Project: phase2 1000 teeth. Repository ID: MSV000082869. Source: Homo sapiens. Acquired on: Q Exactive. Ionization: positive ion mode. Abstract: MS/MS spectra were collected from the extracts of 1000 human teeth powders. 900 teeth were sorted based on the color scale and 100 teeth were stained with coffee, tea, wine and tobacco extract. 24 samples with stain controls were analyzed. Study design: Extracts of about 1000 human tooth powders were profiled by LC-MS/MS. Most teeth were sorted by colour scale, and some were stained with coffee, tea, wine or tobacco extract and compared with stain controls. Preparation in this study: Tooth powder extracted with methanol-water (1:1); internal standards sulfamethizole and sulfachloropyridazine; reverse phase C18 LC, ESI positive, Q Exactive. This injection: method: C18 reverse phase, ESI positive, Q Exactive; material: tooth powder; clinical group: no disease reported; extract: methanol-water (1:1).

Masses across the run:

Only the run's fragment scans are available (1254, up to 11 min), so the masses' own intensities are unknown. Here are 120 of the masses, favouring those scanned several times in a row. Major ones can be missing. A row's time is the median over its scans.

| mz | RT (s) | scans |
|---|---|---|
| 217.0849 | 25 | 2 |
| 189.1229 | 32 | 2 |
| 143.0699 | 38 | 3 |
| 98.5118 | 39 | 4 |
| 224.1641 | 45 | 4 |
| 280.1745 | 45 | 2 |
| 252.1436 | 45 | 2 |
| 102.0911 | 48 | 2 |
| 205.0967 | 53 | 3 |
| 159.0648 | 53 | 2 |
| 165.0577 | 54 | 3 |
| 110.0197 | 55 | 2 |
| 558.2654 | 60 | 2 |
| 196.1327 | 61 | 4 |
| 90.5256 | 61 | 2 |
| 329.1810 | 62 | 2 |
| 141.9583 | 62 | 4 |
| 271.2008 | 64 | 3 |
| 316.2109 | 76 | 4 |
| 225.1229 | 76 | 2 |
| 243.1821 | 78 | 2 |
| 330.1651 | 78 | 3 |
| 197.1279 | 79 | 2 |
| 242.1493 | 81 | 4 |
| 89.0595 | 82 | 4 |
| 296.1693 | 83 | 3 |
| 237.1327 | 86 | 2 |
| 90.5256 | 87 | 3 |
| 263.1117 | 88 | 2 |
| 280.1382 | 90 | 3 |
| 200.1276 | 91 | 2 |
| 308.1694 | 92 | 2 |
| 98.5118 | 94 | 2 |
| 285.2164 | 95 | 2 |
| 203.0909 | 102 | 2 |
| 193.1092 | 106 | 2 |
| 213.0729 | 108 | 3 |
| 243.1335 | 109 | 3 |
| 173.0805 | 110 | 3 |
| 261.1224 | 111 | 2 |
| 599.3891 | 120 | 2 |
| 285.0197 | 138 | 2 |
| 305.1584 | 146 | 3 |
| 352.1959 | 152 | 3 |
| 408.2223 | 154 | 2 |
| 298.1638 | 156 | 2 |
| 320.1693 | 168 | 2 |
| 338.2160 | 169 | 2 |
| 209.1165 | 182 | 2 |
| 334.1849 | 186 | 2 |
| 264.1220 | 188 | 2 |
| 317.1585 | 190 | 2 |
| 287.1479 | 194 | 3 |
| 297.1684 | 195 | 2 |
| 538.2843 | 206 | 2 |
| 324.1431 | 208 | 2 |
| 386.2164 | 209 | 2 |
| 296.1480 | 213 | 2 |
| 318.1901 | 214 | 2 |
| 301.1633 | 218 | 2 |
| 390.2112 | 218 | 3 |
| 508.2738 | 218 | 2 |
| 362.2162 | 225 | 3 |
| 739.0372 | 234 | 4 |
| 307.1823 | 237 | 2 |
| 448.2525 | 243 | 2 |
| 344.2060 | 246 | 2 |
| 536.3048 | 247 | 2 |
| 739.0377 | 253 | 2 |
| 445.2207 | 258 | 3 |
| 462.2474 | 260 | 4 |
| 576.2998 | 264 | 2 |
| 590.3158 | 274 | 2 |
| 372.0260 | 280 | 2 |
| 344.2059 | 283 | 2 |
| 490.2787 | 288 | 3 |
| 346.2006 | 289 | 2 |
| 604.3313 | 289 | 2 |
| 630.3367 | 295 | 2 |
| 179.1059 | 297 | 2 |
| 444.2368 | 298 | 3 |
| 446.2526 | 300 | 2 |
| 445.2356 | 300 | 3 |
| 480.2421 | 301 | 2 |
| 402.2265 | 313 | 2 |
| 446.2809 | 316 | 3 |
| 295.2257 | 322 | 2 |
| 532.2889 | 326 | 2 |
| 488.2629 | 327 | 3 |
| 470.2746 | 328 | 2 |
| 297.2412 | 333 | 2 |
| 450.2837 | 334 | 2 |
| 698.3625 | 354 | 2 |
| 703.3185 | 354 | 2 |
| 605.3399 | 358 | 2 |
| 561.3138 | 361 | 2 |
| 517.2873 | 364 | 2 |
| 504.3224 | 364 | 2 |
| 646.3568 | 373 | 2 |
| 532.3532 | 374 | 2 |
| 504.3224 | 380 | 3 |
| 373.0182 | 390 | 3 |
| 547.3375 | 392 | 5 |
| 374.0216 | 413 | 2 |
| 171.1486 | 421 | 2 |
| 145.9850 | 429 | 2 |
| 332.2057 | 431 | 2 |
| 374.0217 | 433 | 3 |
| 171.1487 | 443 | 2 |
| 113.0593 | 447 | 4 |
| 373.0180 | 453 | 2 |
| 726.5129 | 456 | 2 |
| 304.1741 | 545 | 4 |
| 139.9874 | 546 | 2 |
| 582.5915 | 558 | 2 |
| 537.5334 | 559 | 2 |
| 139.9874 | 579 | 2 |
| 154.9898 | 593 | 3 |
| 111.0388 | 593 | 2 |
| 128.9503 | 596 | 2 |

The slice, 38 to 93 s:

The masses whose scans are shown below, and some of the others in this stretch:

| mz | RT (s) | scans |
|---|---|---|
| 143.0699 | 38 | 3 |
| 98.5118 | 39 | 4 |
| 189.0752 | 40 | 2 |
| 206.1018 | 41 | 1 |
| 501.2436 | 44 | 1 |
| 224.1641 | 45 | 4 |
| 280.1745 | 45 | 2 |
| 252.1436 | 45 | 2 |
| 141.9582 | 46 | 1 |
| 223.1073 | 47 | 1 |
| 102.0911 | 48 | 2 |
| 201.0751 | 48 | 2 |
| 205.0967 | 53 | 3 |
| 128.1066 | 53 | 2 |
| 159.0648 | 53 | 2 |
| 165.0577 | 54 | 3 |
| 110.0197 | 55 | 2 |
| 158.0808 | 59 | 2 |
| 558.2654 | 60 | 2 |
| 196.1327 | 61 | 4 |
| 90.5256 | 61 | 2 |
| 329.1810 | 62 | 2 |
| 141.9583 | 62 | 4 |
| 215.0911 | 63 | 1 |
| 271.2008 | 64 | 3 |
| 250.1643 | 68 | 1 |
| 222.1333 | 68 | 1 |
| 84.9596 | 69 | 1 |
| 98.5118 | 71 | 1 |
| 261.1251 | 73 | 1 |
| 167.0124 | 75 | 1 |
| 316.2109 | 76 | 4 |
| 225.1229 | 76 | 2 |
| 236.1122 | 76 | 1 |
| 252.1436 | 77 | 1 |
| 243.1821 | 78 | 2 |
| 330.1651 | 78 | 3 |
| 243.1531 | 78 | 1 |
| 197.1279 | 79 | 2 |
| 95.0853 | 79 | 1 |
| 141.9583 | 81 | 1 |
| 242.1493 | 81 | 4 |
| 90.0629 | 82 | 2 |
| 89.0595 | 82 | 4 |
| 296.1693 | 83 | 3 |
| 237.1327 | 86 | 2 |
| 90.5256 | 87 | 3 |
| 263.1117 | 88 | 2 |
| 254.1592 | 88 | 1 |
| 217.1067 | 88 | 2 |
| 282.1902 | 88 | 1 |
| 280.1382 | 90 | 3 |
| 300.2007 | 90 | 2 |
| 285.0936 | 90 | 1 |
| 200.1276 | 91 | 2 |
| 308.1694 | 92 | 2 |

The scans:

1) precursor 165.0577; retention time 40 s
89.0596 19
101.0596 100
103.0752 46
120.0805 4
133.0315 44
Neutral losses: CH4O to 133.0315. Formula candidates: C6H13O3S+ 0.81. If right, neutral C6H12O3S, [M+H]+. Under C6H13O3S+: peaks explained: 133.0315 C5H9O2S+, 103.0752 C5H11O2+, 101.0596 C5H9O2+, 89.0596 C4H9O2+. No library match.

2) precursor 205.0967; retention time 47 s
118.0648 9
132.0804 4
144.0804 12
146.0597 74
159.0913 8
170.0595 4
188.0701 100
[M+H]+ of Tryptophan (C11H12N2O2); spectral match. NC(Cc1c[nH]c2ccccc12)C(=O)O Ambiguous: O=C(O)CNCc1c[nH]c2ccccc12 fits too.
Fragment ions: 118.0648 C8H8N+; 132.0804 C9H10N+; 144.0804 C10H10N+; 146.0597 C9H8NO+; 159.0913 C10H11N2+; 170.0595 C11H8NO+; 188.0701 C11H10NO2+

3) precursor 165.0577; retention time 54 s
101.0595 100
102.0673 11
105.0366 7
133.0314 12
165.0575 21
Likely formula C6H12O3S ([M+H]+, ion C6H13O3S+).
Fragment ions: 101.0595 C5H9O2+; 105.0366 C4H9OS+; 133.0314 C5H9O2S+; 165.0575 precursor
Ranked candidates for C6H12O3S [M+H]+: 37% methyl 4-methylsulfinylbutanoate, COC(=O)CCCS(C)=O; 63% none of these

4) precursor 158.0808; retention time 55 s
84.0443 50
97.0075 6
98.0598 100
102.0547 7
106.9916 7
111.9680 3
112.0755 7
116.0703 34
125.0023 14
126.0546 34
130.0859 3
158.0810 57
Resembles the [M+H]+ spectrum of N-acetyl-dl-glutamic acid (CC(=O)NC(CCC(=O)O)C(=O)O, m/z 190.0710); the precursor differs by -O2. So [M+H]+ of C7H11NO3. The scaffold is a hypothesis.
Fragment ions: 84.0443 C4H6NO+; 98.0598 C5H8NO+; 102.0547 C4H8NO2+; 112.0755 C6H10NO+; 116.0703 C5H10NO2+; 126.0546 C6H8NO2+; 130.0859 C6H12NO2+; 158.0810 precursor

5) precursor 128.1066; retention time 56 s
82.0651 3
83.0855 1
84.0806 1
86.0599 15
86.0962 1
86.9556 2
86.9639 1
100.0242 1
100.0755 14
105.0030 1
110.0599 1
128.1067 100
Composition C7H14NO+; not identified further.
Fragment ions: 82.0651 C5H8N+; 83.0855 C6H11+; 84.0806 C5H10N+; 86.0599 C4H8NO+; 86.0962 C5H12N+; 100.0755 C5H10NO+; 128.1067 precursor

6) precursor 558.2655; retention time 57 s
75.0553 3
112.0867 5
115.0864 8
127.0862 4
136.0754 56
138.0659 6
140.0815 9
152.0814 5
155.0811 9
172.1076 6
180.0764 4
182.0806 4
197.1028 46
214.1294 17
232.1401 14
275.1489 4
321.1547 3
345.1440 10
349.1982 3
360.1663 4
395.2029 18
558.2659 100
Likely formula C26H35N7O7 ([M+H]+, ion C26H36N7O7+).
Fragment ions: 75.0553 C2H7N2O+; 112.0867 C5H10N3+; 115.0864 C5H11N2O+; 127.0862 C6H11N2O+; 136.0754 C8H10NO+; 138.0659 C6H8N3O+; 140.0815 C6H10N3O+; 152.0814 C7H10N3O+; 155.0811 C7H11N2O2+; 172.1076 C7H14N3O2+; 180.0764 C8H10N3O2+; 182.0806 C9H12NO3+; 197.1028 C8H13N4O2+; 214.1294 C8H16N5O2+; 232.1401 C8H18N5O3+; 321.1547 C15H21N4O4+; 345.1440 C18H21N2O5+; 349.1982 C16H25N6O3+; 360.1663 C17H22N5O4+; 395.2029 C17H27N6O5+; 558.2659 precursor
Ranked candidates for C26H35N7O7 [M+H]+: 13% N=C(N)NCCCC(NC(=O)CN)C(=O)NC(Cc1ccc(O)cc1)C(=O)NC(Cc1ccc(O)cc1)C(=O)O (in silico); 87% none of these

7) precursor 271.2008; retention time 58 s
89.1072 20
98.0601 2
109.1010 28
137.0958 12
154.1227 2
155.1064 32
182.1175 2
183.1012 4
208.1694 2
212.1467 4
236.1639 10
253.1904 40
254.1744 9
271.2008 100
Likely formula C14H26N2O3 ([M+H]+, ion C14H27N2O3+).
Fragment ions: 89.1072 C4H13N2+; 109.1010 C8H13+; 137.0958 C9H13O+; 154.1227 C9H16NO+; 155.1064 C9H15O2+; 182.1175 C10H16NO2+; 183.1012 C10H15O3+; 208.1694 C13H22NO+; 236.1639 C14H22NO2+; 253.1904 C14H25N2O2+; 254.1744 C14H24NO3+; 271.2008 precursor

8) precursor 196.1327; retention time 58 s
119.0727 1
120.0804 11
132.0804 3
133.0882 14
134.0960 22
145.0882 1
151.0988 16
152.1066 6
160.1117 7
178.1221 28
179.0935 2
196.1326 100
[M+H]+ of 2,2'-[(4-Methylphenyl)imino]diethanol (C11H17NO2); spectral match. Cc1ccc(N(CCO)CCO)cc1.
Fragment ions: 120.0804 C8H10N+; 132.0804 C9H10N+; 134.0960 C9H12N+; 151.0988 C9H13NO+•; 152.1066 C9H14NO+; 160.1117 C11H14N+; 178.1221 C11H16NO+; 196.1326 precursor

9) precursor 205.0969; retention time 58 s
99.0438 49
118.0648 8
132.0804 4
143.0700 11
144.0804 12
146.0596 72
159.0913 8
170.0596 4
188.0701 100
Putatively Tryptophan (C11H12N2O2, [M+H]+): NC(Cc1c[nH]c2ccccc12)C(=O)O Ambiguous: O=C(O)CNCc1c[nH]c2ccccc12 fits too.
Fragment ions: 118.0648 C8H8N+; 132.0804 C9H10N+; 144.0804 C10H10N+; 146.0596 C9H8NO+; 159.0913 C10H11N2+; 170.0596 C11H8NO+; 188.0701 C11H10NO2+

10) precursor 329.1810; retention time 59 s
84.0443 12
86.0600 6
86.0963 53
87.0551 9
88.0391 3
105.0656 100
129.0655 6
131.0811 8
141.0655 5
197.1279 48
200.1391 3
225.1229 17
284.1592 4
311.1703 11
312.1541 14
Likely formula C14H24N4O5 ([M+H]+, ion C14H25N4O5+).
Fragment ions: 84.0443 C4H6NO+; 86.0600 C4H8NO+; 86.0963 C5H12N+; 87.0551 C3H7N2O+; 105.0656 C3H9N2O2+; 129.0655 C5H9N2O2+; 131.0811 C5H11N2O2+; 141.0655 C6H9N2O2+; 197.1279 C10H17N2O2+; 225.1229 C11H17N2O3+; 311.1703 C14H23N4O4+; 312.1541 C14H22N3O5+
Ranked candidates for C14H24N4O5 [M+H]+: 19% CC(C)CC(NC(=O)C1CCC(=O)N1)C(=O)NC(CO)C(N)=O (in silico); 81% none of these

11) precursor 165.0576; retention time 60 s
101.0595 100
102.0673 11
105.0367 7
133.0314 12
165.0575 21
Likely formula C6H12O3S ([M+H]+, ion C6H13O3S+).
Fragment ions: 101.0595 C5H9O2+; 105.0367 C4H9OS+; 133.0314 C5H9O2S+; 165.0575 precursor
Ranked candidates for C6H12O3S [M+H]+: 37% methyl 4-methylsulfinylbutanoate, COC(=O)CCCS(C)=O; 63% none of these

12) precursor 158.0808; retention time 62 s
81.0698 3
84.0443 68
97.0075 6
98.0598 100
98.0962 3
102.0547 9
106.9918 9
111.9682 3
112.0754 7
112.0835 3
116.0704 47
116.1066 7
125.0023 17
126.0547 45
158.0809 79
Composition C7H12NO3+; not identified further.
Fragment ions: 84.0443 C4H6NO+; 98.0598 C5H8NO+; 102.0547 C4H8NO2+; 112.0754 C6H10NO+; 116.0704 C5H10NO2+; 126.0547 C6H8NO2+; 158.0809 precursor

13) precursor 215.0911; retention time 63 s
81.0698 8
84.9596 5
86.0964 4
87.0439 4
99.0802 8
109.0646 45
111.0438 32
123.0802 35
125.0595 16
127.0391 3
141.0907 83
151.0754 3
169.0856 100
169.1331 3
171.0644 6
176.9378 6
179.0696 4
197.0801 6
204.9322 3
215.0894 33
Likely formula C10H14O5 ([M+H]+, ion C10H15O5+).
Fragment ions: 81.0698 C6H9+; 87.0439 C4H7O2+; 99.0802 C6H11O+; 109.0646 C7H9O+; 111.0438 C6H7O2+; 123.0802 C8H11O+; 125.0595 C7H9O2+; 141.0907 C8H13O2+; 169.0856 C9H13O3+; 171.0644 C8H11O4+; 179.0696 C10H11O3+; 197.0801 C10H13O4+; 215.0894 precursor

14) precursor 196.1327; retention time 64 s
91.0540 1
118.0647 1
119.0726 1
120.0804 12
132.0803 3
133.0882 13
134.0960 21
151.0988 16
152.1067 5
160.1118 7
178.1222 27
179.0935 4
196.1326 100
[M+H]+, C11H17NO2, Cc1ccc(N(CCO)CCO)cc1, 2,2'-[(4-Methylphenyl)imino]diethanol [level 2] No standard was run, so an isomer is possible.
Fragment ions: 91.0540 C7H7+ (*c1ccc(C)cc1); 118.0647 C8H8N+; 120.0804 C8H10N+; 132.0803 C9H10N+; 134.0960 C9H12N+; 151.0988 C9H13NO+•; 152.1067 C9H14NO+; 160.1118 C11H14N+; 178.1222 C11H16NO+; 196.1326 precursor

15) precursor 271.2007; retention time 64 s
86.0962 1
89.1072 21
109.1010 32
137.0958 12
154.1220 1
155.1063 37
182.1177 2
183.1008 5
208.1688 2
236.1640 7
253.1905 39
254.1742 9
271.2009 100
Likely formula C14H26N2O3 ([M+H]+, ion C14H27N2O3+).
Fragment ions: 89.1072 C4H13N2+; 109.1010 C8H13+; 137.0958 C9H13O+; 155.1063 C9H15O2+; 182.1177 C10H16NO2+; 183.1008 C10H15O3+; 208.1688 C13H22NO+; 236.1640 C14H22NO2+; 253.1905 C14H25N2O2+; 254.1742 C14H24NO3+; 271.2009 precursor

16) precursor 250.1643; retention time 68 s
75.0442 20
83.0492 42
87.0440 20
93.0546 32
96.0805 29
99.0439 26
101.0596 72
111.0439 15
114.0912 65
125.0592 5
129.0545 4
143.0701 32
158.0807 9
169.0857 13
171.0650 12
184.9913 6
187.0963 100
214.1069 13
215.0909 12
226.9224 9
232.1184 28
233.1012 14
Ion formula probably C11H24NO5+.
Fragment ions: 75.0442 C3H7O2+; 83.0492 C5H7O+; 87.0440 C4H7O2+; 93.0546 C3H9O3+; 96.0805 C6H10N+; 99.0439 C5H7O2+; 101.0596 C5H9O2+; 111.0439 C6H7O2+; 114.0912 C6H12NO+; 125.0592 C7H9O2+; 129.0545 C6H9O3+; 169.0857 C9H13O3+; 187.0963 C9H15O4+
Ranked candidates for C11H20O5 [M+NH4]+: 10% CC1CCC2(O1)OC(CCO)CC(O)C2O; 4% 6-O-(4-hydroxybutyl) 1-O-methyl hexanedioate, COC(=O)CCCCC(=O)OCCCCO; 3% 2-[2-[2-(2-prop-2-ynoxyethoxy)ethoxy]ethoxy]ethanol, C#CCOCCOCCOCCOCCO; 83% none of these

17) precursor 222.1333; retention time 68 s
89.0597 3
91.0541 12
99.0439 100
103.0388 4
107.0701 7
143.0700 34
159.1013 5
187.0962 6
Composition C9H20NO5+; not identified further.
Fragment ions: 91.0541 C7H7+; 99.0439 C5H7O2+; 107.0701 C4H11O3+; 143.0700 C7H11O3+; 159.1013 C8H15O3+; 187.0962 C9H15O4+

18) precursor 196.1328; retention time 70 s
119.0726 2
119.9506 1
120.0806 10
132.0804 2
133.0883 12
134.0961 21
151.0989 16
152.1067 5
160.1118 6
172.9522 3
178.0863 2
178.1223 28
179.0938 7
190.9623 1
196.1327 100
Level 2: 2,2'-[(4-Methylphenyl)imino]diethanol | C11H17NO2 | [M+H]+ | Cc1ccc(N(CCO)CCO)cc1.
Fragment ions: 120.0806 C8H10N+; 132.0804 C9H10N+; 134.0961 C9H12N+; 151.0989 C9H13NO+•; 152.1067 C9H14NO+; 160.1118 C11H14N+; 178.1223 C11H16NO+; 196.1327 precursor

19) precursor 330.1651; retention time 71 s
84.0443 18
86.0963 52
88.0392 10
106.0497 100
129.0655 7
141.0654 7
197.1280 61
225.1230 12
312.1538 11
Composition C14H24N3O6+; not identified further.
Fragment ions: 84.0443 C4H6NO+; 86.0963 C5H12N+; 88.0392 C3H6NO2+; 106.0497 C3H8NO3+; 129.0655 C5H9N2O2+; 141.0654 C6H9N2O2+; 197.1280 C10H17N2O2+; 225.1230 C11H17N2O3+; 312.1538 C14H22N3O5+
Ranked candidates: 12% Glu-Leu-Ser, CC(C)CC(NC(=O)C(N)CCC(=O)O)C(=O)NC(CO)C(=O)O as [M+H-H2O]+; 7% CC(C)CC(NC(=O)C1CCC(=O)N1)C(=O)NC(CO)C(=O)O as [M+H]+ (in silico); 4% Glu-Ile-Ser, CCC(C)C(NC(=O)C(N)CCC(=O)O)C(=O)NC(CO)C(=O)O as [M+H-H2O]+; 77% none of these

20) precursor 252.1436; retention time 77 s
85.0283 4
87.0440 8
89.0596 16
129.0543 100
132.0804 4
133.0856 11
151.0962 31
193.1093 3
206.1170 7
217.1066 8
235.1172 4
Composition C10H22NO6+; not identified further.
Fragment ions: 85.0283 C4H5O2+; 87.0440 C4H7O2+; 89.0596 C4H9O2+; 129.0543 C6H9O3+; 133.0856 C6H13O3+; 151.0962 C6H15O4+; 217.1066 C10H17O5+; 235.1172 C10H19O6+

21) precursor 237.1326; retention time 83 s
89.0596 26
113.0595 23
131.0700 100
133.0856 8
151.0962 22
Likely formula C10H20O6 ([M+H]+, ion C10H21O6+).
Fragment ions: 89.0596 C4H9O2+; 113.0595 C6H9O2+; 131.0700 C6H11O3+; 133.0856 C6H13O3+; 151.0962 C6H15O4+
Ranked candidates for C10H20O6 [M+H]+: 8% CC(O)CC(=O)OCCOCCOCCO (in silico); 7% O=C(CCCO)OCCOCCOCCO (in silico); 85% none of these

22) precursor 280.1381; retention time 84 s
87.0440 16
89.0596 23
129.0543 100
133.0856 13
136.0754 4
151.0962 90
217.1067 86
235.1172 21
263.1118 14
Ion formula probably C11H22NO7+.
Fragment ions: 87.0440 C4H7O2+; 89.0596 C4H9O2+; 129.0543 C6H9O3+; 133.0856 C6H13O3+; 151.0962 C6H15O4+; 217.1067 C10H17O5+; 235.1172 C10H19O6+; 263.1118 C11H19O7+

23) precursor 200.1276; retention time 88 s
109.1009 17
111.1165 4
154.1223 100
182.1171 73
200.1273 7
Likely formula C10H17NO3 ([M+H]+, ion C10H18NO3+).
Fragment ions: 109.1009 C8H13+; 154.1223 C9H16NO+; 182.1171 C10H16NO2+; 200.1273 precursor

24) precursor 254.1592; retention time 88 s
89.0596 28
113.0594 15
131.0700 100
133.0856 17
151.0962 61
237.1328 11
Comes out with scan 21, and together they fit one molecule, C10H20O6, as [M+H]+ there and [M+NH4]+ here. That would make the ion C10H24NO6+.
Fragment ions: 89.0596 C4H9O2+; 113.0594 C6H9O2+; 131.0700 C6H11O3+; 133.0856 C6H13O3+; 151.0962 C6H15O4+; 237.1328 C10H21O6+

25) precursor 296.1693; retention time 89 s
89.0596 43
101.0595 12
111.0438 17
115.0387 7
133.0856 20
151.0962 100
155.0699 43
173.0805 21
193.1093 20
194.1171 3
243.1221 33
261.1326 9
Composition C12H26NO7+; not identified further.
Fragment ions: 89.0596 C4H9O2+; 101.0595 C5H9O2+; 111.0438 C6H7O2+; 115.0387 C5H7O3+; 133.0856 C6H13O3+; 151.0962 C6H15O4+; 155.0699 C8H11O3+; 193.1093 C11H15NO2+•; 243.1221 C12H19O5+; 261.1326 C12H21O6+

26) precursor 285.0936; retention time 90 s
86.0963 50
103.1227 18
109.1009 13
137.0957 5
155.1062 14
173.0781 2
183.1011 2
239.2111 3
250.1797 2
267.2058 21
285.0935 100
By mass alone: 155.1062 C9H15O2+. No formula scored well. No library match.

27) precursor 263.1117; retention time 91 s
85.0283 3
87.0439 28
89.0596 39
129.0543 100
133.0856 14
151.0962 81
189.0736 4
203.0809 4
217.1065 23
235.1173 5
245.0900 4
Composition C11H19O7+; not identified further.
Fragment ions: 87.0439 C4H7O2+; 89.0596 C4H9O2+; 129.0543 C6H9O3+; 133.0856 C6H13O3+; 151.0962 C6H15O4+; 217.1065 C10H17O5+; 235.1173 C10H19O6+
Ranked candidates for C11H18O7 [M+H]+: 8% O=C1CCC(O)C(=O)OCCOCCOCCO1 (in silico); 4% CC(=COCCOCCOCCO)C(=O)OC=O; 3% 1,4,7,10,13-pentaoxacyclohexadecane-14,16-dione, O=C1CC(=O)OCCOCCOCCOCCO1; 85% none of these

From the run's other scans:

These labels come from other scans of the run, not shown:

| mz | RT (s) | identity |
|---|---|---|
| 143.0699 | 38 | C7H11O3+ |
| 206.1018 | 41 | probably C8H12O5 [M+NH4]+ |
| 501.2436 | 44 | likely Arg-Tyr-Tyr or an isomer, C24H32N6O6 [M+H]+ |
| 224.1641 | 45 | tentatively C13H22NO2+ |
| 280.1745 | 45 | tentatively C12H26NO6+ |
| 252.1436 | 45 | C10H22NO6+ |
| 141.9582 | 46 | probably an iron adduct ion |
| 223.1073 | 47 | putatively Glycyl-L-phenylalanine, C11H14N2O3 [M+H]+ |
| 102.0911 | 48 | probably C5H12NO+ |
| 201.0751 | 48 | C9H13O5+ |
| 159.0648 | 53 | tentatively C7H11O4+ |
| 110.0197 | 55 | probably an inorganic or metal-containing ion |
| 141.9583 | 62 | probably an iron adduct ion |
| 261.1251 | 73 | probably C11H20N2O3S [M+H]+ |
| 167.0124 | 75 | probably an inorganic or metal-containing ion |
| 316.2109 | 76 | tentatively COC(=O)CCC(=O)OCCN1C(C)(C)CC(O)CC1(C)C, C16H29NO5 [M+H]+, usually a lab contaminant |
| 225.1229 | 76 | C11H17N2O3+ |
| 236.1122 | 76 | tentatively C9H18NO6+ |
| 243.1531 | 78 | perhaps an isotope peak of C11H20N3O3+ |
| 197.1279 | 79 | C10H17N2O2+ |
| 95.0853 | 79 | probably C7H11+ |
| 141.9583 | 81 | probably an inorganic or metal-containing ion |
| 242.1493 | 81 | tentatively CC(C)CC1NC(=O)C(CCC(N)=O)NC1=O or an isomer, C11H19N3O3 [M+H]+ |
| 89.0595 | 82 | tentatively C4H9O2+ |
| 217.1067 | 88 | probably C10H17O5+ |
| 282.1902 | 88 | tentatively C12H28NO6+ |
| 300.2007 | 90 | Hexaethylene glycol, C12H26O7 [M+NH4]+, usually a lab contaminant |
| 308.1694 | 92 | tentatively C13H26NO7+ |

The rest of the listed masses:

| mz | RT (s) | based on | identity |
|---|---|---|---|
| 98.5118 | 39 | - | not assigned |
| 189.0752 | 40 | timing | probably [M+H]+ of the molecule that gives 206.1018 (C8H12O5) |
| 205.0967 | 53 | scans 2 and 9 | putatively Tryptophan or an isomer, C11H12N2O2 [M+H]+ |
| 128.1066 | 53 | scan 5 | C7H14NO+ |
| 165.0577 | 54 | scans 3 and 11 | probably C6H12O3S [M+H]+ |
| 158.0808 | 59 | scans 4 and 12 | probably C7H11NO3 [M+H]+ |
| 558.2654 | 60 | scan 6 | probably C26H35N7O7 [M+H]+ |
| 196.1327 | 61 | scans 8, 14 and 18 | putatively 2,2'-[(4-Methylphenyl)imino]diethanol, C11H17NO2 [M+H]+, usually a lab contaminant |
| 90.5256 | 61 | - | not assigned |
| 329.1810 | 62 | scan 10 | probably C14H24N4O5 [M+H]+ |
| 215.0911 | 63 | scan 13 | probably C10H14O5 [M+H]+ |
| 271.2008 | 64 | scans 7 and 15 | probably C14H26N2O3 [M+H]+ |
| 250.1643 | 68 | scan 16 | tentatively C11H24NO5+ |
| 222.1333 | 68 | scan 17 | C9H20NO5+ |
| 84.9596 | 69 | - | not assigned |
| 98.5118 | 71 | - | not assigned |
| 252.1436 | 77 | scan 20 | C10H22NO6+ |
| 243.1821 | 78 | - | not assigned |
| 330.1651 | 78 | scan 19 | C14H24N3O6+ |
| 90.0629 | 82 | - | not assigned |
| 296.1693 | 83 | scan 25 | C12H26NO7+ |
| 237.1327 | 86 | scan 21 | probably C10H20O6 [M+H]+ |
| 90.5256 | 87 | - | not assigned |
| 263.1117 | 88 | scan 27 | C11H19O7+ |
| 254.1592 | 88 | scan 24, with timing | probably [M+NH4]+ of the molecule that gives 237.1327 (C10H20O6) |
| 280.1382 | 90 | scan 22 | tentatively C11H22NO7+ |
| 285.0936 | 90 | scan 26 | not assigned |
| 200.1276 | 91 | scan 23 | probably C10H17NO3 [M+H]+ |

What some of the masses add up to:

- At 41 s, 2 masses probably come from one molecule, C8H12O5: 206.1018 [M+NH4]+ and 189.0752 [M+H]+.
- At 86 s, 2 masses probably come from one molecule, C10H20O6: 237.1327 [M+H]+ and 254.1592 [M+NH4]+.